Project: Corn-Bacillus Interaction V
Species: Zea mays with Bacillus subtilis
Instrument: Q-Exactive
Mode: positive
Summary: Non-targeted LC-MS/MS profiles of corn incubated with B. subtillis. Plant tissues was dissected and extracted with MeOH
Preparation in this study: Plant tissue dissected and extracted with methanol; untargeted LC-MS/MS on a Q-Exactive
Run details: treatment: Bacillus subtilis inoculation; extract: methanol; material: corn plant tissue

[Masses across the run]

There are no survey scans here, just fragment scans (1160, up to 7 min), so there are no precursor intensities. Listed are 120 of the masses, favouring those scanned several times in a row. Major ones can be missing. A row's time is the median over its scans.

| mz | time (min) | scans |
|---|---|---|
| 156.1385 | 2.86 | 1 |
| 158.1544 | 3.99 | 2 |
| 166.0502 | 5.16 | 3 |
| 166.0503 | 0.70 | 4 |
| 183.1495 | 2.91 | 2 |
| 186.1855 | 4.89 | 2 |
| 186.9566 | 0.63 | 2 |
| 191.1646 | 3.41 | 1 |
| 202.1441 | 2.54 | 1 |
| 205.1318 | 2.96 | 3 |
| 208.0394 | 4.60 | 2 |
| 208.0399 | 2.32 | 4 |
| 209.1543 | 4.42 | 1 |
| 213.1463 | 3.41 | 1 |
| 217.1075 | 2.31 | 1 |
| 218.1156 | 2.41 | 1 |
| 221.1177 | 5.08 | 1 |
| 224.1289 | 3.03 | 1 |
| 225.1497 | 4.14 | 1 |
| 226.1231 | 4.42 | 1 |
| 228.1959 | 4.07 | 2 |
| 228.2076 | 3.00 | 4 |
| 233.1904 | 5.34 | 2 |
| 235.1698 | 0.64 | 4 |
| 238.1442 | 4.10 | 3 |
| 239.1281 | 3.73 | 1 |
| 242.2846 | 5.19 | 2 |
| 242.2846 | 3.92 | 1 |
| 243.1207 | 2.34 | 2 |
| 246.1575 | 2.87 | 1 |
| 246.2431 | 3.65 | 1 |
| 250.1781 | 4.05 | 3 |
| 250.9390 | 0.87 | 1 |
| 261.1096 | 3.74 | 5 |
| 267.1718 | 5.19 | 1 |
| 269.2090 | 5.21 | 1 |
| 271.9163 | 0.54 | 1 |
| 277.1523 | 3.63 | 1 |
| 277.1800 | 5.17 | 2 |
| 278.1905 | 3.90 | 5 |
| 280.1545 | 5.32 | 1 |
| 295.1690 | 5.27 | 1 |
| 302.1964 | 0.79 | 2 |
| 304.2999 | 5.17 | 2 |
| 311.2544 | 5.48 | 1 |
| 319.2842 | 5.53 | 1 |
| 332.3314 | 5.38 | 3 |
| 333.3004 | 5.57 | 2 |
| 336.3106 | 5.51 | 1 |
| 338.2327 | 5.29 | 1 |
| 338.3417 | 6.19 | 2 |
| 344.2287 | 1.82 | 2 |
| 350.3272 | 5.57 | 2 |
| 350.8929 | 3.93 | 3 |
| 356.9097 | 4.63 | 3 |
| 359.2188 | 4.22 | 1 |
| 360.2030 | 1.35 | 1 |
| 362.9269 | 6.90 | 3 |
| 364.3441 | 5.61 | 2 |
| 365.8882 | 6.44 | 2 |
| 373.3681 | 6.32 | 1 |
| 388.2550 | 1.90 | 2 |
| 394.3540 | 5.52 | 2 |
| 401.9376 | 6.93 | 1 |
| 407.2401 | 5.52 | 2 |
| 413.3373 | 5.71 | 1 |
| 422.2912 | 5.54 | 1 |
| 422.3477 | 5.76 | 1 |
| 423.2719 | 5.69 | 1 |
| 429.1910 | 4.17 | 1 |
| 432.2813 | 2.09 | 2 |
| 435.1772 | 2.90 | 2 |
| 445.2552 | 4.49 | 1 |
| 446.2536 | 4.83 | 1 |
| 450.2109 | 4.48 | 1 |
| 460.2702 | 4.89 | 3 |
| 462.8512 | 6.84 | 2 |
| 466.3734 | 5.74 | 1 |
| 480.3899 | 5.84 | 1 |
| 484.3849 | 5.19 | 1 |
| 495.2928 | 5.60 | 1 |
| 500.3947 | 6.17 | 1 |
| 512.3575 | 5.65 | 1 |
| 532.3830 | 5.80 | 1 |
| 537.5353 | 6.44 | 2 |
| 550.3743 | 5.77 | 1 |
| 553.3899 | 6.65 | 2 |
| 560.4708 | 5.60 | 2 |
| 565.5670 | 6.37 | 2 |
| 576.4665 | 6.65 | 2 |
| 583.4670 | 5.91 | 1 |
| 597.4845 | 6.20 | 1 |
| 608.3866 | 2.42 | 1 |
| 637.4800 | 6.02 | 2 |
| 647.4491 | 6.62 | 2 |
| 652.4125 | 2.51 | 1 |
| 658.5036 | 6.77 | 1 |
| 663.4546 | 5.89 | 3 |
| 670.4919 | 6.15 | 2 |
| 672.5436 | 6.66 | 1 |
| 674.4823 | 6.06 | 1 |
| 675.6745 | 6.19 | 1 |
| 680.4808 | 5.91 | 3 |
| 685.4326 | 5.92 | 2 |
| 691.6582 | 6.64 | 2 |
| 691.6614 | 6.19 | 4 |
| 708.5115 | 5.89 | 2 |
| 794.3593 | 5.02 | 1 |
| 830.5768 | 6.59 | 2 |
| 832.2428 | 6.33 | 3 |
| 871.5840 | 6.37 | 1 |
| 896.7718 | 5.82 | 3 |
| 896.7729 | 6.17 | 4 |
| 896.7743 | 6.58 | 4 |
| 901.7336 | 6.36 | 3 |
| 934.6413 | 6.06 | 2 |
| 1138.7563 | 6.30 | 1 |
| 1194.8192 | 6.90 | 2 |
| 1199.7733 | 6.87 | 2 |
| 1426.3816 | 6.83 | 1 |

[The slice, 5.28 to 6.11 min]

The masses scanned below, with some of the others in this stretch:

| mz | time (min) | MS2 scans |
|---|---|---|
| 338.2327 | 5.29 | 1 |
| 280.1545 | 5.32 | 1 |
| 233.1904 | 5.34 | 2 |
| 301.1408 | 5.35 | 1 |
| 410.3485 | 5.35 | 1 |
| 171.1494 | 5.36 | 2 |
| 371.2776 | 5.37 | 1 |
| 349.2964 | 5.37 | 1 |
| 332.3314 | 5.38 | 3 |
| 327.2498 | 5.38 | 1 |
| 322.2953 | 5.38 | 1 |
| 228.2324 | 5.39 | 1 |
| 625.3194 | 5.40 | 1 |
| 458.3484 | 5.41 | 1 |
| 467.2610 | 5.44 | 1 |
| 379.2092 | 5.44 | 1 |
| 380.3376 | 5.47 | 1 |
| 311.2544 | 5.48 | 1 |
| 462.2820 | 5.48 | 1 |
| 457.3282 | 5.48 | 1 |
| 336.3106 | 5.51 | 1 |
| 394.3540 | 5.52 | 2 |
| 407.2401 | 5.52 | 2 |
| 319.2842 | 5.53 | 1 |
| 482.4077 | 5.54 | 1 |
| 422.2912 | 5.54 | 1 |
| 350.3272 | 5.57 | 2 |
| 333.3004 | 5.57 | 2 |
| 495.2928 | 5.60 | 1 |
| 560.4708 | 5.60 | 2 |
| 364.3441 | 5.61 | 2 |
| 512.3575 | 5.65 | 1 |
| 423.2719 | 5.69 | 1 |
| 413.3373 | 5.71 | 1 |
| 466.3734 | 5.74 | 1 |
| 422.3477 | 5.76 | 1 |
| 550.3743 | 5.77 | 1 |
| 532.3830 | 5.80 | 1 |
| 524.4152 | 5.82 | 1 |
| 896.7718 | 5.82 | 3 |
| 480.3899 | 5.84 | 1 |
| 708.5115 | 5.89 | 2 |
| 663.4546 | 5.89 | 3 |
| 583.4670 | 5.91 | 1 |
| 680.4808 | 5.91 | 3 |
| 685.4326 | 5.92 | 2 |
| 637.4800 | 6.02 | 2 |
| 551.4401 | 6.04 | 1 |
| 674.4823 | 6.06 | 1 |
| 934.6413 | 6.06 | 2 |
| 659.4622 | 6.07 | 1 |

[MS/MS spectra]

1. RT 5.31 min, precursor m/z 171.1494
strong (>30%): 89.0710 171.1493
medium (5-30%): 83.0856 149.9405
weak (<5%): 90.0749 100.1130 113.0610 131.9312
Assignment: C9H19N2O+; most likely C9H18N2O as [M+H]+. No structure assigned. A better scan would help confirm this. (p = 0.87).
Chance of each structure for C9H18N2O [M+H]+: 1-Cyclohexyl-3-ethylurea, CCNC(=O)NC1CCCCC1: 0.11 | not listed: 0.89
Peak formulas, by exact mass: 83.0856: C6H11+ loss of C3H8N2O | 89.0710: C3H9N2O+ loss of C6H10 | 100.1130: C6H14N+ loss of C3H5NO | 171.1493: C9H19N2O+ precursor

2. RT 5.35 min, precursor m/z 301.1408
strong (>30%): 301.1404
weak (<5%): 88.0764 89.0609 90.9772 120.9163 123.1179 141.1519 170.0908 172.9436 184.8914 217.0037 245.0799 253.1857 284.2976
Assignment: Tentative composition C16H22NaO4+.

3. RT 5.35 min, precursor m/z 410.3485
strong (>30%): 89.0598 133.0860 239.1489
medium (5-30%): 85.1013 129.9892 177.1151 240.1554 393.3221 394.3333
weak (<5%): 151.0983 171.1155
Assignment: Tentatively 2-[2-[2-[2-(2-undecoxyethoxy)ethoxy]ethoxy]ethoxy]ethanol, CCCCCCCCCCCOCCOCCOCCOCCOCCO or a related isomer (C21H44O6, [M+NH4]+). (p = 0.65).
Peak formulas, by exact mass: 85.1013: C6H13+ | 239.1489: C10H23O6+ | 393.3221: C21H45O6+ loss of NH3

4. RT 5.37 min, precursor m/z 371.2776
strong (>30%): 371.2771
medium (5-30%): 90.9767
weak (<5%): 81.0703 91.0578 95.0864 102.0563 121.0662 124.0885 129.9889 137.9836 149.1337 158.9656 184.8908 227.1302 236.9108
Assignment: Tentative composition C19H40NaO5+. This ion alone may not settle the call.

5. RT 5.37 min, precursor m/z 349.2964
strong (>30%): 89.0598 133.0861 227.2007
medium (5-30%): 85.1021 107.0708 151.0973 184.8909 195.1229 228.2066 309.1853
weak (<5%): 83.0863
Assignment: Tentatively 2-[2-[2-(2-undecoxyethoxy)ethoxy]ethoxy]ethanol, CCCCCCCCCCCOCCOCCOCCOCCO or a related isomer (C19H40O5, [M+H]+). (p = 0.56).
Peak formulas, by exact mass: 83.0863: C6H11+ | 85.1021: C6H13+ | 107.0708: C4H11O3+ | 151.0973: C6H15O4+ | 195.1229: C8H19O5+

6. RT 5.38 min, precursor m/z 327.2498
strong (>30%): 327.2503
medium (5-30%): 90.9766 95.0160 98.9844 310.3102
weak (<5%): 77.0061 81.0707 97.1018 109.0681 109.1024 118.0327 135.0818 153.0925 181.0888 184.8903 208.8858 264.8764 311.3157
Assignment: Ion formula C17H36NaO4+; adduct and structure open. This ion alone may not settle the call.

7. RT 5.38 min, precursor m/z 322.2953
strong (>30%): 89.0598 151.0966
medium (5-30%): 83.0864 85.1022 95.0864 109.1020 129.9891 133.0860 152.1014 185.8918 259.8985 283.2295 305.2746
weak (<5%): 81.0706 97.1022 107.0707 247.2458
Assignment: Tentatively 2-[2-(2-undecoxyethoxy)ethoxy]ethanol, CCCCCCCCCCCOCCOCCOCCO or a related isomer (C17H36O4, [M+NH4]+). (p = 0.65).
Peak formulas, by exact mass: 81.0706: C6H9+ | 83.0864: C6H11+ | 85.1022: C6H13+ | 95.0864: C7H11+ | 97.1022: C7H13+ | 107.0707: C4H11O3+ | 109.1020: C8H13+ | 151.0966: C6H15O4+

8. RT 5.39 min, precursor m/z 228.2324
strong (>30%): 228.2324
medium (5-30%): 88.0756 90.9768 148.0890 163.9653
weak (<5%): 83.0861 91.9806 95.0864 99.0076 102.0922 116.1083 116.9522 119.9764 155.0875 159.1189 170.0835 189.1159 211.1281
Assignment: C14H30NO+; most likely C14H29NO as [M+H]+. No structure assigned.

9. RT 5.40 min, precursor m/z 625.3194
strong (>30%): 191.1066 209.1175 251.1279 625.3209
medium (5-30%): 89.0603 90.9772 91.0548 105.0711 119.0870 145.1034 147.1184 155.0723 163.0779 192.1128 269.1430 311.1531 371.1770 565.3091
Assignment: No formula scored well. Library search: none.

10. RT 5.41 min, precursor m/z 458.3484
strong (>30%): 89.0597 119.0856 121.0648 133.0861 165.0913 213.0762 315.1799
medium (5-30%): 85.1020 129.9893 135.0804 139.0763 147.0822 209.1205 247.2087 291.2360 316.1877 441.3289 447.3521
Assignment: C25H48NO6+; most likely C25H44O6 as [M+NH4]+. No structure assigned. (p = 0.77).
Chance of each structure for C25H44O6 [M+NH4]+: CCCCCCCCCc1ccc(OCCOCCOCCOCCOCCO)cc1: 0.43 | CCCCCCC(C)(C)c1ccc(OCCOCCOCCOCCOCCO)cc1: 0.05 | not listed: 0.52
Peak formulas, by exact mass: 85.1020: C6H13+ | 119.0856: C9H11+ | 121.0648: C8H9O+ | 129.9893: C4H2O5+• | 135.0804: C9H11O+ | 139.0763: C8H11O2+ | 165.0913: C10H13O2+ | 209.1205: C15H15N+• | 213.0762: C10H13O5+ | 315.1799: C16H27O6+

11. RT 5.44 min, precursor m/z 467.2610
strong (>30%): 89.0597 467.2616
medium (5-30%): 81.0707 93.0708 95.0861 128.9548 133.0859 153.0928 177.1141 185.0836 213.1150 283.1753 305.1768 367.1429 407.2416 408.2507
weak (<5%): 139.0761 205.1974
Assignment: Neutral losses: C2H4O2 to 407.2416. No formula scored well. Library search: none.

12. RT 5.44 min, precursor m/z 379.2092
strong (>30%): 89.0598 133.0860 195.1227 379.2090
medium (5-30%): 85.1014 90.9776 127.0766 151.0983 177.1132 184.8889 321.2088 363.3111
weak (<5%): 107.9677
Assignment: No formula scored well. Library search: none.

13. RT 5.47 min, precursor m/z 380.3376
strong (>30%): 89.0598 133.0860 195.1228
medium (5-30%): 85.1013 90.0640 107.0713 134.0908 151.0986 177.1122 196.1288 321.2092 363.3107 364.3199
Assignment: [M+NH4]+ of C20H42O5; probably 3,6,9,12-Tetraoxatetracosan-1-ol, CCCCCCCCCCCCOCCOCCOCCOCCO or a near isomer. (p = 0.81). Likely class: Organooxygen compounds.
Peak formulas, by exact mass: 85.1013: C6H13+ | 107.0713: C4H11O3+ | 195.1228: C8H19O5+ | 363.3107: C20H43O5+ loss of NH3

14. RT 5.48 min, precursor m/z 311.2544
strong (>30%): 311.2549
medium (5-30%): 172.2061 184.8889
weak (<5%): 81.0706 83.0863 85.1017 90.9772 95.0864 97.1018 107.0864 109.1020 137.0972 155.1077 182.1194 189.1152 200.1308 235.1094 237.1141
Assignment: No formula scored well. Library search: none.

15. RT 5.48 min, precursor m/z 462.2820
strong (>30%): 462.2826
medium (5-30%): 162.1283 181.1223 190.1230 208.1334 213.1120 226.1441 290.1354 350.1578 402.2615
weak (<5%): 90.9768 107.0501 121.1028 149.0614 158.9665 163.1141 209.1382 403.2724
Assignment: C24H41NNaO6+; most likely C24H41NO6 as [M+Na]+. No structure assigned. A better scan would help confirm this. (p = 0.75).
Peak formulas, by exact mass: 107.0501: C7H7O+ | 162.1283: C11H16N+ | 181.1223: C11H17O2+ | 190.1230: C12H16NO+ | 208.1334: C12H18NO2+ | 213.1120: C11H17O4+ | 226.1441: C12H20NO3+ | 290.1354: C14H21NNaO4+ | 350.1578: C16H25NNaO6+ | 402.2615: C22H37NNaO4+ loss of C2H4O2 | 403.2724: C24H37NO4+• | 462.2826: C24H41NNaO6+ precursor

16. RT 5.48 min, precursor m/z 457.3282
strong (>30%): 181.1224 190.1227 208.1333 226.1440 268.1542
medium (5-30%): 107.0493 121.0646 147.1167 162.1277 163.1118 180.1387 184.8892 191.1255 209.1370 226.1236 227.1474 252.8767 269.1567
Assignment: Comes out with scan 15, and the two masses fit one molecule, C24H41NO6, as [M+Na]+ there and [M+NH4]+ here. The ion is then C24H45N2O6+.
Peak formulas, by exact mass: 107.0493: C7H7O+ | 121.0646: C8H9O+ | 147.1167: C11H15+ | 162.1277: C11H16N+ | 163.1118: C11H15O+ | 180.1387: C11H18NO+ | 181.1224: C11H17O2+ | 190.1227: C12H16NO+ | 208.1333: C12H18NO2+ | 226.1236: C15H16NO+ | 226.1440: C12H20NO3+ | 268.1542: C14H22NO4+

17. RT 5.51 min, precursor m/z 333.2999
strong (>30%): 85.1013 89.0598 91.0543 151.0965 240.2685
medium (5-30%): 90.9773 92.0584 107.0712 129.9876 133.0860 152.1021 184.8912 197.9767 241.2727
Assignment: Tentatively 2-[2-(2-tridecoxyethoxy)ethoxy]ethanol, CCCCCCCCCCCCCOCCOCCOCCO or a related isomer (C19H40O4, [M+H]+). (p = 0.60). Likely class: Organooxygen compounds.
Peak formulas, by exact mass: 85.1013: C6H13+ | 91.0543: C7H7+ | 107.0712: C4H11O3+ | 151.0965: C6H15O4+

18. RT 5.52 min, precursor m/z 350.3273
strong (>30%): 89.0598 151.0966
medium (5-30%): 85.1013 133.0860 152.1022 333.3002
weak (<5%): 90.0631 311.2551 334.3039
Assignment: Elutes with scan 17, and together they fit one molecule, C19H40O4, as [M+H]+ there and [M+NH4]+ here. Tentatively 2-[2-(2-tridecoxyethoxy)ethoxy]ethanol, CCCCCCCCCCCCCOCCOCCOCCO or a related isomer (C19H40O4, [M+NH4]+). (p = 0.56).
Peak formulas, by exact mass: 85.1013: C6H13+ | 151.0966: C6H15O4+ | 333.3002: C19H41O4+ loss of NH3

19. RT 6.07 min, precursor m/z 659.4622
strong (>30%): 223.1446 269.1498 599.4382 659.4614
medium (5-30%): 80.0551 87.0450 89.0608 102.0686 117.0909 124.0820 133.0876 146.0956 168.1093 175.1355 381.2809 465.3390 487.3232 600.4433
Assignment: Tentative composition C36H64N2NaO7+. The call may need more than this one scan. (p = 0.58).
Peak formulas, by exact mass: 87.0450: C4H7O2+ | 117.0909: C6H13O2+ | 146.0956: C10H12N+ | 175.1355: C12H17N+• | 599.4382: C34H60N2NaO5+ loss of C2H4O2 | 659.4614: C36H64N2NaO7+ precursor

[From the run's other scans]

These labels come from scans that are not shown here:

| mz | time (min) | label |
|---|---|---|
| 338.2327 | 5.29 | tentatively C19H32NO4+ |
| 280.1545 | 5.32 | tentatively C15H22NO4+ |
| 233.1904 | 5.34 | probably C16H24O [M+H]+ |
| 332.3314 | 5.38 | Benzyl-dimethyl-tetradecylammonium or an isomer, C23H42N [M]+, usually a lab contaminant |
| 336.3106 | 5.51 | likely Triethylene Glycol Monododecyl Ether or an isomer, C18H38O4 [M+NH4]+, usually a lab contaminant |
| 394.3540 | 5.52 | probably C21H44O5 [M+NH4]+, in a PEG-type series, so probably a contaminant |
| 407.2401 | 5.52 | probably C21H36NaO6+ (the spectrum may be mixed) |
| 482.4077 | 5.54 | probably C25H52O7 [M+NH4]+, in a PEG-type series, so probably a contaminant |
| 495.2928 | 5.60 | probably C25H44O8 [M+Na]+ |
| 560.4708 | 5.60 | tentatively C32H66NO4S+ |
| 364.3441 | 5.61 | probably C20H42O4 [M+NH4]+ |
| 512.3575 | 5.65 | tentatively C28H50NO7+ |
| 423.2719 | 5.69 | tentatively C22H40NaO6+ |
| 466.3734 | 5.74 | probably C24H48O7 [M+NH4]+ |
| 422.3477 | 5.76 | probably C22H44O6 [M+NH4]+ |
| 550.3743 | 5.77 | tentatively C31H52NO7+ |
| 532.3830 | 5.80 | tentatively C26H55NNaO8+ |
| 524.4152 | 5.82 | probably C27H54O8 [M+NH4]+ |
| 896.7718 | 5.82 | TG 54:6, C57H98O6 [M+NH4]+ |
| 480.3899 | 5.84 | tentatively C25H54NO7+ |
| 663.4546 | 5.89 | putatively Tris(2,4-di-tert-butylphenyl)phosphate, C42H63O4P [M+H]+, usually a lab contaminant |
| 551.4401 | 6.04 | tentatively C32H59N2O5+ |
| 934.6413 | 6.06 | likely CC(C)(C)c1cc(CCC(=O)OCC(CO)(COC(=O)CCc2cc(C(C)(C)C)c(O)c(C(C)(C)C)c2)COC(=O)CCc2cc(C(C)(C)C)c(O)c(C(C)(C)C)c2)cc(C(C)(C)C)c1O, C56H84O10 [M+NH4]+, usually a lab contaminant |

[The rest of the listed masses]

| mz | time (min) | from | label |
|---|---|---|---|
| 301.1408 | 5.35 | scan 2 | tentatively C16H22NaO4+ |
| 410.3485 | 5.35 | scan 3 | tentatively 2-[2-[2-[2-(2-undecoxyethoxy)ethoxy]ethoxy]ethoxy]ethanol or an isomer, C21H44O6 [M+NH4]+, usually a lab contaminant |
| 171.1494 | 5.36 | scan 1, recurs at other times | probably C9H18N2O [M+H]+ (perhaps background, or a peak's tail) |
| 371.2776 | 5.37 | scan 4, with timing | probably [M+Na]+ of the molecule that gives 349.2964 (C19H40O5), usually a lab contaminant |
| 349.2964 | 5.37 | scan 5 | tentatively 2-[2-[2-(2-undecoxyethoxy)ethoxy]ethoxy]ethanol or an isomer, C19H40O5 [M+H]+, usually a lab contaminant |
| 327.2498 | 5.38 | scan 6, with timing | probably [M+Na]+ of the molecule that gives 322.2953 (tentatively 2-[2-(2-undecoxyethoxy)ethoxy]ethanol or an isomer), usually a lab contaminant |
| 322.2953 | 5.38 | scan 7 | tentatively 2-[2-(2-undecoxyethoxy)ethoxy]ethanol or an isomer, C17H36O4 [M+NH4]+, usually a lab contaminant |
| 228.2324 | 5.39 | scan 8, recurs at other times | probably C14H29NO [M+H]+ (perhaps background, or a peak's tail) |
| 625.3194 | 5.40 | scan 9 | unassigned |
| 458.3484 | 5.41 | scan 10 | probably C25H44O6 [M+NH4]+ |
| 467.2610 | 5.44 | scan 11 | unassigned |
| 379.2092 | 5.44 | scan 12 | unassigned |
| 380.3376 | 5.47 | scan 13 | likely 3,6,9,12-Tetraoxatetracosan-1-ol or an isomer, C20H42O5 [M+NH4]+, usually a lab contaminant |
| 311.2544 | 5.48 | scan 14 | unassigned |
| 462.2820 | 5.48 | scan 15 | probably C24H41NO6 [M+Na]+ |
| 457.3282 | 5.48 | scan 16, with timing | probably [M+NH4]+ of the molecule that gives 462.2820 (C24H41NO6) |
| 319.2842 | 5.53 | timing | probably [M+H]+ of the molecule that gives 336.3106 (likely Triethylene Glycol Monododecyl Ether or an isomer), usually a lab contaminant |
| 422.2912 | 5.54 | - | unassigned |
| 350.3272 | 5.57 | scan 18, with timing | probably [M+NH4]+ of the molecule that gives 333.3004 (tentatively 2-[2-(2-tridecoxyethoxy)ethoxy]ethanol or an isomer), usually a lab contaminant |
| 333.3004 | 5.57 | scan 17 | tentatively 2-[2-(2-tridecoxyethoxy)ethoxy]ethanol or an isomer, C19H40O4 [M+H]+, usually a lab contaminant |
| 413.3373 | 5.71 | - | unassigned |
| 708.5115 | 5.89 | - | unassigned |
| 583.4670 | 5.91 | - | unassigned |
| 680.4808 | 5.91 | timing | probably [M+NH4]+ of the molecule that gives 663.4546 (putatively Tris(2,4-di-tert-butylphenyl)phosphate), usually a lab contaminant |
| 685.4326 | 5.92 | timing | probably [M+Na]+ of the molecule that gives 663.4546 (putatively Tris(2,4-di-tert-butylphenyl)phosphate), usually a lab contaminant |
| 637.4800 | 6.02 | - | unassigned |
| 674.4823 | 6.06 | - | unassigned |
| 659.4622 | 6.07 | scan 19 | tentatively C36H64N2NaO7+ |

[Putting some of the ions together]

- At 5.37 min, 2 masses probably come from one molecule, tentatively 2-[2-[2-(2-undecoxyethoxy)ethoxy]ethoxy]ethanol or an isomer (C19H40O5), usually a lab contaminant: 349.2964 [M+H]+ and 371.2776 [M+Na]+.
- At 5.38 min, 2 masses probably come from one molecule, tentatively 2-[2-(2-undecoxyethoxy)ethoxy]ethanol or an isomer (C17H36O4), usually a lab contaminant: 322.2953 [M+NH4]+ and 327.2498 [M+Na]+.
- At 5.48 min, 2 masses probably come from one molecule, C24H41NO6: 462.2820 [M+Na]+ and 457.3282 [M+NH4]+.
- At 5.51 min, 2 masses probably come from one molecule, likely Triethylene Glycol Monododecyl Ether or an isomer (C18H38O4), usually a lab contaminant: 336.3106 [M+NH4]+ and 319.2842 [M+H]+.
- At 5.57 min, 2 masses probably come from one molecule, tentatively 2-[2-(2-tridecoxyethoxy)ethoxy]ethanol or an isomer (C19H40O4), usually a lab contaminant: 333.3004 [M+H]+ and 350.3272 [M+NH4]+.
- At 5.89 min, 3 masses probably come from one molecule, putatively Tris(2,4-di-tert-butylphenyl)phosphate (C42H63O4P), usually a lab contaminant: 663.4546 [M+H]+, 685.4326 [M+Na]+ and 680.4808 [M+NH4]+.